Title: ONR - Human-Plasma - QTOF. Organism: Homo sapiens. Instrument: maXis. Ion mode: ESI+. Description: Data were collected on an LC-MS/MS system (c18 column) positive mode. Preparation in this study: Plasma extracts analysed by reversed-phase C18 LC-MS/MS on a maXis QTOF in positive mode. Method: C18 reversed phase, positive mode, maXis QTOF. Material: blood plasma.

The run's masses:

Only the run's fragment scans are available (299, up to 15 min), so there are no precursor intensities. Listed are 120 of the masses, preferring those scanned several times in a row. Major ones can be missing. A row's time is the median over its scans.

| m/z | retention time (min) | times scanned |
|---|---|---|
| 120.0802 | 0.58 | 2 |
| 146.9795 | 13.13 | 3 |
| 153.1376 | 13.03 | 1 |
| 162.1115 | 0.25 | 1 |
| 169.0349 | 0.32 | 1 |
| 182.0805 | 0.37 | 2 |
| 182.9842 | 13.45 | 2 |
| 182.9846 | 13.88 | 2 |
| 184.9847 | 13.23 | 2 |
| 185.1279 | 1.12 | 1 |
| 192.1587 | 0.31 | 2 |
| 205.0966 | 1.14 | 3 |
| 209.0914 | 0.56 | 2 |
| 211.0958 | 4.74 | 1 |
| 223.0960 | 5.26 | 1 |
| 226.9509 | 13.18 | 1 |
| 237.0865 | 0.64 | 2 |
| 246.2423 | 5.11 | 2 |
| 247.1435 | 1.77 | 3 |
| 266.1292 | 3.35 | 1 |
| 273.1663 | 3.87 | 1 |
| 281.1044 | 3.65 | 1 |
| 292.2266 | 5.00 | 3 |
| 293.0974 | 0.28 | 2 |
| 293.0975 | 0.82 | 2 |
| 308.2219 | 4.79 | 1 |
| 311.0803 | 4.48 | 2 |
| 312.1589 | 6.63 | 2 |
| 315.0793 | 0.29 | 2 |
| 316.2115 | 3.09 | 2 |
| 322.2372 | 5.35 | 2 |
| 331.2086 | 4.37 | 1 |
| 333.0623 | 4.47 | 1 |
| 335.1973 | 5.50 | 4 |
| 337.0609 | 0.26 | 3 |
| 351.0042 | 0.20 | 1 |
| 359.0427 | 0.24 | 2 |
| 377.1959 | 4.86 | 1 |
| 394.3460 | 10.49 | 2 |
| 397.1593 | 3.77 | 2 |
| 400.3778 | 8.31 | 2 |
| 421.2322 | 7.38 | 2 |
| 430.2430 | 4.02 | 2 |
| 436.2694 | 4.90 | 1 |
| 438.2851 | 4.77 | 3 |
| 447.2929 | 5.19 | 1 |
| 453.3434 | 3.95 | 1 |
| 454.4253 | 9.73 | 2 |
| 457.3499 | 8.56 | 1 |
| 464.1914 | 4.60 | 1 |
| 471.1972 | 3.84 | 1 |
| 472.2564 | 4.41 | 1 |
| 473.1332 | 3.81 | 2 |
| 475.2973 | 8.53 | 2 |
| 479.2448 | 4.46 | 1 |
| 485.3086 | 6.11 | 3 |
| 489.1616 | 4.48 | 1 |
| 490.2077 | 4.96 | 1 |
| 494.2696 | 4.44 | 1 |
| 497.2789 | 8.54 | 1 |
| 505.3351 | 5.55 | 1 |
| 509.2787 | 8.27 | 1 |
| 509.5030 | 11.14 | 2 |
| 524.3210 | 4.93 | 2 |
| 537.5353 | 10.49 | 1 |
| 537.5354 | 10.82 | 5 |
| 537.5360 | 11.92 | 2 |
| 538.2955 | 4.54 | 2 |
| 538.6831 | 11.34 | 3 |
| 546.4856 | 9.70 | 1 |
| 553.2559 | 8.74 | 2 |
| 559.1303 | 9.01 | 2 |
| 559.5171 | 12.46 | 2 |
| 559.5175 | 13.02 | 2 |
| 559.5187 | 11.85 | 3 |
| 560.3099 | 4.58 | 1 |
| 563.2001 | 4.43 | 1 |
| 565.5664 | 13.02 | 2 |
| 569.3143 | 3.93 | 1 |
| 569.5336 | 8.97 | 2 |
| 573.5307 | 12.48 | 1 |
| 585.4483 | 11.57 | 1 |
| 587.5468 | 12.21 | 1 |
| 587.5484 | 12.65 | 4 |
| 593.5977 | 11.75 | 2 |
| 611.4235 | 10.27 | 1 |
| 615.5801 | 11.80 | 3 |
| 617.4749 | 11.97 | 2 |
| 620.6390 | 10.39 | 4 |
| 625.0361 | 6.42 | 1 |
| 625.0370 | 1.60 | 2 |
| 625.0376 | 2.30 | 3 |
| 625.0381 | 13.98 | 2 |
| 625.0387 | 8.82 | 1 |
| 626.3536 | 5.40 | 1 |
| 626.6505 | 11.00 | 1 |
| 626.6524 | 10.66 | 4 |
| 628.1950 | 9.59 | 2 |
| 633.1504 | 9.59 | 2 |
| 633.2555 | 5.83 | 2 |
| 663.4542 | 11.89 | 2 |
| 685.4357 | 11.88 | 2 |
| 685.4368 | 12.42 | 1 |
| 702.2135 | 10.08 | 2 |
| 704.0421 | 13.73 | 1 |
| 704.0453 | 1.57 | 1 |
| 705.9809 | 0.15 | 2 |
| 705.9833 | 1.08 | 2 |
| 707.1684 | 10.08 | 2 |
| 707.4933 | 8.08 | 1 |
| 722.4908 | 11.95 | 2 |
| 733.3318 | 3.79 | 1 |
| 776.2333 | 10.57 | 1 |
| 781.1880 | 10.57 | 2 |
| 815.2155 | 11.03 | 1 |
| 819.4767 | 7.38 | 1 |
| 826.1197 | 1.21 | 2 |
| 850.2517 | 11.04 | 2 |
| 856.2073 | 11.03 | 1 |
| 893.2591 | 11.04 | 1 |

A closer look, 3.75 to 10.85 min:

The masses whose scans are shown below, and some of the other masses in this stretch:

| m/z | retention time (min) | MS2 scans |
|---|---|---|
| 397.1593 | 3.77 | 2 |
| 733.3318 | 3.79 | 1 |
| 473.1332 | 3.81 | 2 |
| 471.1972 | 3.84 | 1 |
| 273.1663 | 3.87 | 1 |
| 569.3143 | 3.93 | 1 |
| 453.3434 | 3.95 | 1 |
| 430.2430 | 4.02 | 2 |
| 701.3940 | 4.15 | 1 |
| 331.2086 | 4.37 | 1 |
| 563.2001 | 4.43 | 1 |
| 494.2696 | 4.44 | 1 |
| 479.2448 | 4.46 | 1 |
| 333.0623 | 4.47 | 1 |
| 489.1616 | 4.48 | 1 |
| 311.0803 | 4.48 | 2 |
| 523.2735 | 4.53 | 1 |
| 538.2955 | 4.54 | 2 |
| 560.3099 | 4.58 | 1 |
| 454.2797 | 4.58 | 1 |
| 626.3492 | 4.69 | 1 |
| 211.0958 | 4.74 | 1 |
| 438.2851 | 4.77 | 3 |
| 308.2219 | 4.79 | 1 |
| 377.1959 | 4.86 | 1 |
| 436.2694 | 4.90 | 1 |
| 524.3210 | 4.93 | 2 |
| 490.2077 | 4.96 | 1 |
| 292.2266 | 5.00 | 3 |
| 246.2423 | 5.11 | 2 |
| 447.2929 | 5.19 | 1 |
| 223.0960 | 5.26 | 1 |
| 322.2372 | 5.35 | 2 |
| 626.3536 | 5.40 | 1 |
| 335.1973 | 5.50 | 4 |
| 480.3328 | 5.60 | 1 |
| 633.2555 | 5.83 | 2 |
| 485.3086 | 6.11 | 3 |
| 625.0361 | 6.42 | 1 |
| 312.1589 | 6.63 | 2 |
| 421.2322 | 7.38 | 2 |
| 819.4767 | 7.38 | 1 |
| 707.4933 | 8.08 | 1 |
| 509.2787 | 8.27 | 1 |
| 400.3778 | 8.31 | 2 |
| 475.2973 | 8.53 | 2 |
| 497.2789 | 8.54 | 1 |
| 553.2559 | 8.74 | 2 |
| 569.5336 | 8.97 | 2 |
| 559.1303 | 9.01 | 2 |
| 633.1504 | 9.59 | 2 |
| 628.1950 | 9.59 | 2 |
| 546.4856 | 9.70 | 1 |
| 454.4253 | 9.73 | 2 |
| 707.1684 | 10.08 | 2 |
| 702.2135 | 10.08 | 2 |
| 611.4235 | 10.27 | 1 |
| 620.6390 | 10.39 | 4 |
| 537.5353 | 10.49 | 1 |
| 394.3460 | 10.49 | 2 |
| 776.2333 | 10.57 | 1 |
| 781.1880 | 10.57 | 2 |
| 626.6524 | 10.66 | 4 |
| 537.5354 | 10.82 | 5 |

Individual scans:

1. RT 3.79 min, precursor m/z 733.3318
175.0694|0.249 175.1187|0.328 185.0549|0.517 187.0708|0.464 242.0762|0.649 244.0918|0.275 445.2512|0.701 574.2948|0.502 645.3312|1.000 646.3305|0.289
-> Unknown.

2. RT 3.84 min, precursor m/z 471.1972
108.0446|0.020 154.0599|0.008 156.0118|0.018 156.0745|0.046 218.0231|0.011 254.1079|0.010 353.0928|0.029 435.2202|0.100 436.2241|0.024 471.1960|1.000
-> Precursor loses HCl to 435.2202. Small ions: 154.0599 C6H8N3O2+, 108.0446 C6H6NO+.

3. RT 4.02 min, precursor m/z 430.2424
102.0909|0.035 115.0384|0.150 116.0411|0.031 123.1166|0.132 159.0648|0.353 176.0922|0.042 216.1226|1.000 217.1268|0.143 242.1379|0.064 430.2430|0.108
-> [M+H]+ of C21H35NO8, probably COC(=O)CCC(=O)OCCN1C(C)(C)CC(OC(=O)CCC(=O)OC)CC1(C)C. Likely class: Carboxylic acids and derivatives.
Peak assignments: 115.0384 C5H7O3+ from *C(=O)CCC(=O)OC | 123.1166 C9H15+ | 159.0648 C7H11O4+ from *CCOC(=O)CCC(=O)OC | 216.1226 C10H18NO4+ | 242.1379 C12H20NO4+ | 430.2430 C21H36NO8+ precursor
Chance of each structure for C21H35NO8 [M+H]+: COC(=O)CCC(=O)OCCN1C(C)(C)CC(OC(=O)CCC(=O)OC)CC1(C)C (0.78) | not listed (0.22)

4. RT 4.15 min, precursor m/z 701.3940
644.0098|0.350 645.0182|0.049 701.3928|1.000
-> Best ion formula, uncertain: C30H62NaO16+. This ion alone may not settle the call.

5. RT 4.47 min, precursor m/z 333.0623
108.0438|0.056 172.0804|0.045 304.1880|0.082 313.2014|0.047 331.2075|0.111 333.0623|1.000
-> Composition C12H14N4NaO4S+; not identified further. This ion alone may not settle the call.

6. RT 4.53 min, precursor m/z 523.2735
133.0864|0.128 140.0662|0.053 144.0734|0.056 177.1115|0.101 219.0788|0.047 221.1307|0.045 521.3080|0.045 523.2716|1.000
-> Tentatively C=CC(=O)OCCOCCOCCOCCOCCOCCOCCOCCOCCOC(=O)C=C (C24H42O12, [M+H]+).
Peak assignments: 133.0864 C6H13O3+ | 177.1115 C8H17O4+ | 219.0788 C16H11O+ | 221.1307 C17H17+ | 523.2716 C24H43O12+ precursor
Chance of each structure for C24H42O12 [M+H]+: C=CC(=O)OCCOCCOCCOCCOCCOCCOCCOCCOCCOC(=O)C=C (0.68) | not listed (0.32)

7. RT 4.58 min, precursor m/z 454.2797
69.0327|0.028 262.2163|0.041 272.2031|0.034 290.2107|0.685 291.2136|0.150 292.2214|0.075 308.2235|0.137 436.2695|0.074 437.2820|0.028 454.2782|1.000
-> C24H40NO7+; most likely C24H39NO7 as [M+H]+. No structure assigned.
Peak assignments: 69.0327 C4H5O+ | 262.2163 C17H28NO+ | 290.2107 C18H28NO2+ | 436.2695 C24H38NO6+ (H2O lost) | 454.2782 C24H40NO7+ precursor

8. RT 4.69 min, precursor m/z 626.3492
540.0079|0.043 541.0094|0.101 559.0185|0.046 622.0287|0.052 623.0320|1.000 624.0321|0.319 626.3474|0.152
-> Best ion formula, uncertain: C32H52NO11+. A better scan would help confirm this. Much of the strong signal is not assigned to this ion.

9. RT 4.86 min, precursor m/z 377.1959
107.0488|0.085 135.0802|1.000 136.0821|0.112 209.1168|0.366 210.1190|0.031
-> [M+H]+ of C21H28O6, probably Bisphenol A bis(2,3-dihydroxypropyl) ether, CC(C)(c1ccc(OCC(O)CO)cc1)c1ccc(OCC(O)CO)cc1. Likely class: Benzene and substituted derivatives.
Peak assignments: 107.0488 C7H7O+ | 135.0802 C9H11O+ | 209.1168 C12H17O3+ from *C(C)(C)c1ccc(OCC(O)CO)cc1
Chance of each structure for C21H28O6 [M+H]+: Bisphenol A bis(2,3-dihydroxypropyl) ether, CC(C)(c1ccc(OCC(O)CO)cc1)c1ccc(OCC(O)CO)cc1 (0.85) | not listed (0.15)

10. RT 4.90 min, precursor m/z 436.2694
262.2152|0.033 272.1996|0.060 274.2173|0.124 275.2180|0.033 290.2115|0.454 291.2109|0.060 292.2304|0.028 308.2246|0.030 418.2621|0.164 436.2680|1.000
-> C24H38NO6+; most likely C24H37NO6 as [M+H]+. No structure assigned. A better scan would help confirm this.
Peak assignments: 262.2152 C17H28NO+ | 272.1996 C18H26NO+ | 290.2115 C18H28NO2+ | 291.2109 C22H27+ | 436.2680 C24H38NO6+ precursor

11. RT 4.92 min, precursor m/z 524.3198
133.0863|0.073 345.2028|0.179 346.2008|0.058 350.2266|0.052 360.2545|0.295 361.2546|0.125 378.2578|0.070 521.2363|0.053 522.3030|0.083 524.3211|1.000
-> C28H46NO8+; most likely C28H45NO8 as [M+H]+. No structure assigned. A better scan would help confirm this.
Peak assignments: 345.2028 C21H29O4+ | 346.2008 C20H28NO4+ | 361.2546 C19H37O6+ | 524.3211 C28H46NO8+ precursor

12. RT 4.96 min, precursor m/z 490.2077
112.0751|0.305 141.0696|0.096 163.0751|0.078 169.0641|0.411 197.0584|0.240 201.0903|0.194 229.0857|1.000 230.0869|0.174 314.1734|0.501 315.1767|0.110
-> C25H32NO9+; most likely C25H31NO9 as [M+H]+. No structure assigned. Likely class: Organooxygen compounds.
Peak assignments: 112.0751 C6H10NO+ | 141.0696 C11H9+ | 163.0751 C10H11O2+ | 169.0641 C12H9O+ | 197.0584 C13H9O2+ | 201.0903 C13H13O2+ | 229.0857 C14H13O3+ | 314.1734 C19H24NO3+
Chance of each structure for C25H31NO9 [M+H]+: COc1cc(C=CC=CC=CC(=O)N2CCCCC2)ccc1OC1OC(C(=O)O)C(O)C(O)C1O (in silico) (0.15) | not listed (0.85)

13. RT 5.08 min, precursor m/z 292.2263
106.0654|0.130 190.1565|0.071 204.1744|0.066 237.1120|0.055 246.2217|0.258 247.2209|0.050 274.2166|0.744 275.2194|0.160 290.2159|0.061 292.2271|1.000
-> C18H30NO2+; most likely C18H29NO2 as [M+H]+. No structure assigned. A better scan would help confirm this.
Peak assignments: 106.0654 C7H8N+ | 204.1744 C14H22N+ (C4H8O2 lost) | 246.2217 C17H28N+ (CH2O2 lost) | 274.2166 C18H28NO+ (H2O lost) | 292.2271 C18H30NO2+ precursor

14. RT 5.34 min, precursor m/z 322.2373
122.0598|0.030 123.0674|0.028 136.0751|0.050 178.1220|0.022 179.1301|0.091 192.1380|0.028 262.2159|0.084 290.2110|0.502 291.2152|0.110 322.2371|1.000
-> [M+H]+ of C19H31NO3; a weak lead is methyl 12-(5-hydroxy-6-methyl-2-pyridinyl)dodecanoate, COC(=O)CCCCCCCCCCCc1ccc(O)c(C)n1 or something close to it.
Peak assignments: 122.0598 C7H8NO+ | 136.0751 C8H10NO+ | 178.1220 C11H16NO+ | 179.1301 C11H17NO+• | 192.1380 C12H18NO+ | 262.2159 C17H28NO+ (C2H4O2 lost) | 290.2110 C18H28NO2+ (CH4O lost) | 322.2371 C19H32NO3+ precursor
Chance of each structure for C19H31NO3 [M+H]+: methyl 12-(5-hydroxy-6-methyl-2-pyridinyl)dodecanoate, COC(=O)CCCCCCCCCCCc1ccc(O)c(C)n1 (0.27) | not listed (0.73)

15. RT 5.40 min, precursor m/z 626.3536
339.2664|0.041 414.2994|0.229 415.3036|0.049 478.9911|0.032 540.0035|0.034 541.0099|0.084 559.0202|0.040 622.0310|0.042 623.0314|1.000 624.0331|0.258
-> C32H52NO11+; most likely C32H51NO11 as [M+H]+. No structure assigned. Much of the strong signal is not assigned to this ion.

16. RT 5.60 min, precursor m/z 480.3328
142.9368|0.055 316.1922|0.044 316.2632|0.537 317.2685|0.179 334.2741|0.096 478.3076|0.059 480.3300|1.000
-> Tentative formulas, best first: C27H46NO6+, score 0.18. Precursor loses C6H10O4 to 334.2741.

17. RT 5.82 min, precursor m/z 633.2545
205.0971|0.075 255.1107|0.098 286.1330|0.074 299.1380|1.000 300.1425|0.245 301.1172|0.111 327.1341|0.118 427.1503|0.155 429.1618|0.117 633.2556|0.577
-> Best ion formula, uncertain: C33H37N4O9+.
Peak assignments: 205.0971 C11H13N2O2+ | 255.1107 C15H15N2O2+ | 286.1330 C19H16N3+ | 299.1380 C17H19N2O3+ | 301.1172 C16H17N2O4+ | 327.1341 C18H19N2O4+ | 633.2556 C33H37N4O9+ precursor

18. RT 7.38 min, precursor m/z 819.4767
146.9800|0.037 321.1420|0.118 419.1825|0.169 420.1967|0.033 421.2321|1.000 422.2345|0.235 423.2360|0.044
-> Best ion formula, uncertain: C36H78NaO14P2+.
Peak assignments: 321.1420 C12H27NaO6P+

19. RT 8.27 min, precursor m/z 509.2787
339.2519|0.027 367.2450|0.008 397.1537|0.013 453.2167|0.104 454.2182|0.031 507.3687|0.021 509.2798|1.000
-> Tentatively CC(C)(C)c1cc2c(c(C(C)(C)C)c1)OP(=O)(O)Oc1c(cc(C(C)(C)C)cc1C(C)(C)C)C2 (C29H43O4P, [M+Na]+). This ion alone may not settle the call.
Peak assignments: 397.1537 C21H27NaO4P+ | 453.2167 C25H35NaO4P+ (C4H8 lost) | 509.2798 C29H43NaO4P+ precursor

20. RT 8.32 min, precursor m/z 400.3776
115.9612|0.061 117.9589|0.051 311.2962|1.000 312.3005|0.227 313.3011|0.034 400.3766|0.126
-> Composition C24H50NO3+; not identified further. A better scan would help confirm this.

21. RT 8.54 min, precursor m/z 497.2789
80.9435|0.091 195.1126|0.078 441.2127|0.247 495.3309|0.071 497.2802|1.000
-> Best ion formula, uncertain: C32H37N2O3+. A better scan would help confirm this.
Peak assignments: 195.1126 C10H15N2O2+ | 441.2127 C28H29N2O3+ (C4H8 lost) | 497.2802 C32H37N2O3+ precursor

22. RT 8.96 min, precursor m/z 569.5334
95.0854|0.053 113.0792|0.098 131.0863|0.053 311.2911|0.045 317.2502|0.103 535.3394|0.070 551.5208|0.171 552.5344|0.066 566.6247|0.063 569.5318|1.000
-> Precursor loses H2O to 551.5208. Small ions: 95.0854 C7H11+.

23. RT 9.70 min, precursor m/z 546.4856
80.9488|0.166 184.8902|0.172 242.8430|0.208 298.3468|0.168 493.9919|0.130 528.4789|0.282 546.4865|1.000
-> Best ion formula, uncertain: C35H64NO3+. A better scan would help confirm this.

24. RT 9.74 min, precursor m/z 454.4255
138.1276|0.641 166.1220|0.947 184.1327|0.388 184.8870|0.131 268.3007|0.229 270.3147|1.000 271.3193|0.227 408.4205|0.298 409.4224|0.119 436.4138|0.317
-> [M+H]+ of C28H55NO3; a weak lead is 10-(octadecylamino)-10-oxodecanoic acid, CCCCCCCCCCCCCCCCCCNC(=O)CCCCCCCCC(=O)O or something close to it. Likely class: Fatty Acyls.
Peak assignments: 138.1276 C9H16N+ | 166.1220 C10H16NO+ | 184.1327 C10H18NO2+ | 270.3147 C18H40N+ | 408.4205 C27H54NO+ (CH2O2 lost) | 436.4138 C28H54NO2+ (H2O lost)

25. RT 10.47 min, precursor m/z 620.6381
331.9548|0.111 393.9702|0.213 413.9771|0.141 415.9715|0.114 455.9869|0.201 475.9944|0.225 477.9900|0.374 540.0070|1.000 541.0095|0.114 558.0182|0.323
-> Reads as inorganic or metal-containing ion. A better scan would help confirm this.

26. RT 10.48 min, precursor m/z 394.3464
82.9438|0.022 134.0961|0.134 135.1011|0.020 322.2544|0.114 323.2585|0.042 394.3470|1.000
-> [M+H]+ of C28H43N, probably DODPA, CC(C)(C)CC(C)(C)c1ccc(Nc2ccc(C(C)(C)CC(C)(C)C)cc2)cc1. A better scan would help confirm this.
Peak assignments: 134.0961 C9H12N+ | 394.3470 C28H44N+ precursor
Chance of each structure for C28H43N [M+H]+: DODPA, CC(C)(C)CC(C)(C)c1ccc(Nc2ccc(C(C)(C)CC(C)(C)C)cc2)cc1 (0.72) | CCC(C)CC(C)(C)c1ccc(Nc2ccc(C(C)(C)CC(C)(C)C)cc2)cc1 (0.08) | not listed (0.20)

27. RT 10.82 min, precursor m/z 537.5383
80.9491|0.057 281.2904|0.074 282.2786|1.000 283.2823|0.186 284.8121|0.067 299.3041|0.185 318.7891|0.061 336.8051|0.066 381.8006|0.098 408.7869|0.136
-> [M+H]+ of C34H68N2O2; a weak lead is N-[2-(hexadecanoylamino)ethyl]hexadecanamide, CCCCCCCCCCCCCCCC(=O)NCCNC(=O)CCCCCCCCCCCCCCC or something close to it. Likely class: Fatty Acyls.
Peak assignments: 282.2786 C18H36NO+ | 299.3041 C18H39N2O+

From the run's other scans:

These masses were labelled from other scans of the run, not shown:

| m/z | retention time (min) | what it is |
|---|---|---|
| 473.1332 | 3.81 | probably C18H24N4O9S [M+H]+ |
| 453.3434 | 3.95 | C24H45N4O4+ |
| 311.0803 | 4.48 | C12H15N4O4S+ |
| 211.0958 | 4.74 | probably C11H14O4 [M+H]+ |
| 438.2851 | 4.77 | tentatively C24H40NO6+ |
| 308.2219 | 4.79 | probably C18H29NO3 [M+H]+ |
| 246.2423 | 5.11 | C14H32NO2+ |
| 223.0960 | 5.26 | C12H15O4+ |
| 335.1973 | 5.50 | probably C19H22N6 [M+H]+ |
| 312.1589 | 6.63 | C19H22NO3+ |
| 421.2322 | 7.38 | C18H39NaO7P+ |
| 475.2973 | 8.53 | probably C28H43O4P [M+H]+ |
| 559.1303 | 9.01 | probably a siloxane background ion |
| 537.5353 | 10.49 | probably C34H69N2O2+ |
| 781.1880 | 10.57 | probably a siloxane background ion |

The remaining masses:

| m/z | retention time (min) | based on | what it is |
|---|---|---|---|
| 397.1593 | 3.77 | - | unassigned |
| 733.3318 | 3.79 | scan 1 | unassigned |
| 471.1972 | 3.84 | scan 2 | unassigned |
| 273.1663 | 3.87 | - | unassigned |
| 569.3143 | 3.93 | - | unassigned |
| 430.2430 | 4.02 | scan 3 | likely COC(=O)CCC(=O)OCCN1C(C)(C)CC(OC(=O)CCC(=O)OC)CC1(C)C, C21H35NO8 [M+H]+, usually a lab contaminant |
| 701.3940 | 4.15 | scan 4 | tentatively C30H62NaO16+ |
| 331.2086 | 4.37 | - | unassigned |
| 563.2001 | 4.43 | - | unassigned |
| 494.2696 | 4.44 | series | probably a PEG-type polymer or detergent, one of a series with steps of C2H4O |
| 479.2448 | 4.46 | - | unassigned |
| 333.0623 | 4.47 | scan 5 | probably C12H14N4NaO4S+ |
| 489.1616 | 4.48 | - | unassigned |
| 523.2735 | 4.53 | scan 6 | tentatively C=CC(=O)OCCOCCOCCOCCOCCOCCOCCOCCOCCOC(=O)C=C, C24H42O12 [M+H]+, usually a lab contaminant |
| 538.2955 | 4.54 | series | probably a PEG-type polymer or detergent, one of a series with steps of C2H4O |
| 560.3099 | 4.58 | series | probably a PEG-type polymer or detergent, one of a series with steps of C2H4O |
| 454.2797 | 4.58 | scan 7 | probably C24H39NO7 [M+H]+ |
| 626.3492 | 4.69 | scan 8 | tentatively C32H52NO11+ (the spectrum may be mixed), in a PEG-type series, so probably a contaminant |
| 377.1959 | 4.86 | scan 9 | likely Bisphenol A bis(2,3-dihydroxypropyl) ether, C21H28O6 [M+H]+, usually a lab contaminant |
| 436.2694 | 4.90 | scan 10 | probably C24H37NO6 [M+H]+ |
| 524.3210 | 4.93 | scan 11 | probably C28H45NO8 [M+H]+ |
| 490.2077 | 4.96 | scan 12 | probably C25H31NO9 [M+H]+ |
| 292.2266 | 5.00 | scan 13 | probably C18H29NO2 [M+H]+ |
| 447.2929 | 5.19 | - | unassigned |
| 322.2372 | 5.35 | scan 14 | tentatively methyl 12-(5-hydroxy-6-methyl-2-pyridinyl)dodecanoate or an isomer, C19H31NO3 [M+H]+ |
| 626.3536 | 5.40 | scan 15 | probably C32H51NO11 [M+H]+ (the spectrum may be mixed) |
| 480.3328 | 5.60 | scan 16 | unassigned |
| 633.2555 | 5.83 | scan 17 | tentatively C33H37N4O9+ |
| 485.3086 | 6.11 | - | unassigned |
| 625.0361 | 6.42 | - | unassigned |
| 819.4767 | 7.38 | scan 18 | tentatively C36H78NaO14P2+ |
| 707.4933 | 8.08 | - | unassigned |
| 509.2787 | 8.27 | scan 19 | tentatively CC(C)(C)c1cc2c(c(C(C)(C)C)c1)OP(=O)(O)Oc1c(cc(C(C)(C)C)cc1C(C)(C)C)C2, C29H43O4P [M+Na]+, usually a lab contaminant |
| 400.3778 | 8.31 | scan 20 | probably C24H50NO3+ |
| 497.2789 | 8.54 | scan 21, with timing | tentatively C32H37N2O3+, though it may just be [M+Na]+ of the molecule that gives 475.2973 (C28H43O4P) |
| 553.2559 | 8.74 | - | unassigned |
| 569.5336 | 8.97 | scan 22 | unassigned |
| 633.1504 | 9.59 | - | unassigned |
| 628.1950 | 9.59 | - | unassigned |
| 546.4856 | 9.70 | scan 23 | tentatively C35H64NO3+ |
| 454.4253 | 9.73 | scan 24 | tentatively 10-(octadecylamino)-10-oxodecanoic acid or an isomer, C28H55NO3 [M+H]+, usually a lab contaminant |
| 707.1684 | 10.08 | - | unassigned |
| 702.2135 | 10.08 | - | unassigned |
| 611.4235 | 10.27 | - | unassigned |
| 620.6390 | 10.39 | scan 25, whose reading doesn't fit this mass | unassigned |
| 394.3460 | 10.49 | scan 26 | likely DODPA, C28H43N [M+H]+, usually a lab contaminant |
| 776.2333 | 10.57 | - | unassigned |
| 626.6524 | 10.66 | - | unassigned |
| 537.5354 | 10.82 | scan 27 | tentatively N-[2-(hexadecanoylamino)ethyl]hexadecanamide or an isomer, C34H68N2O2 [M+H]+, usually a lab contaminant |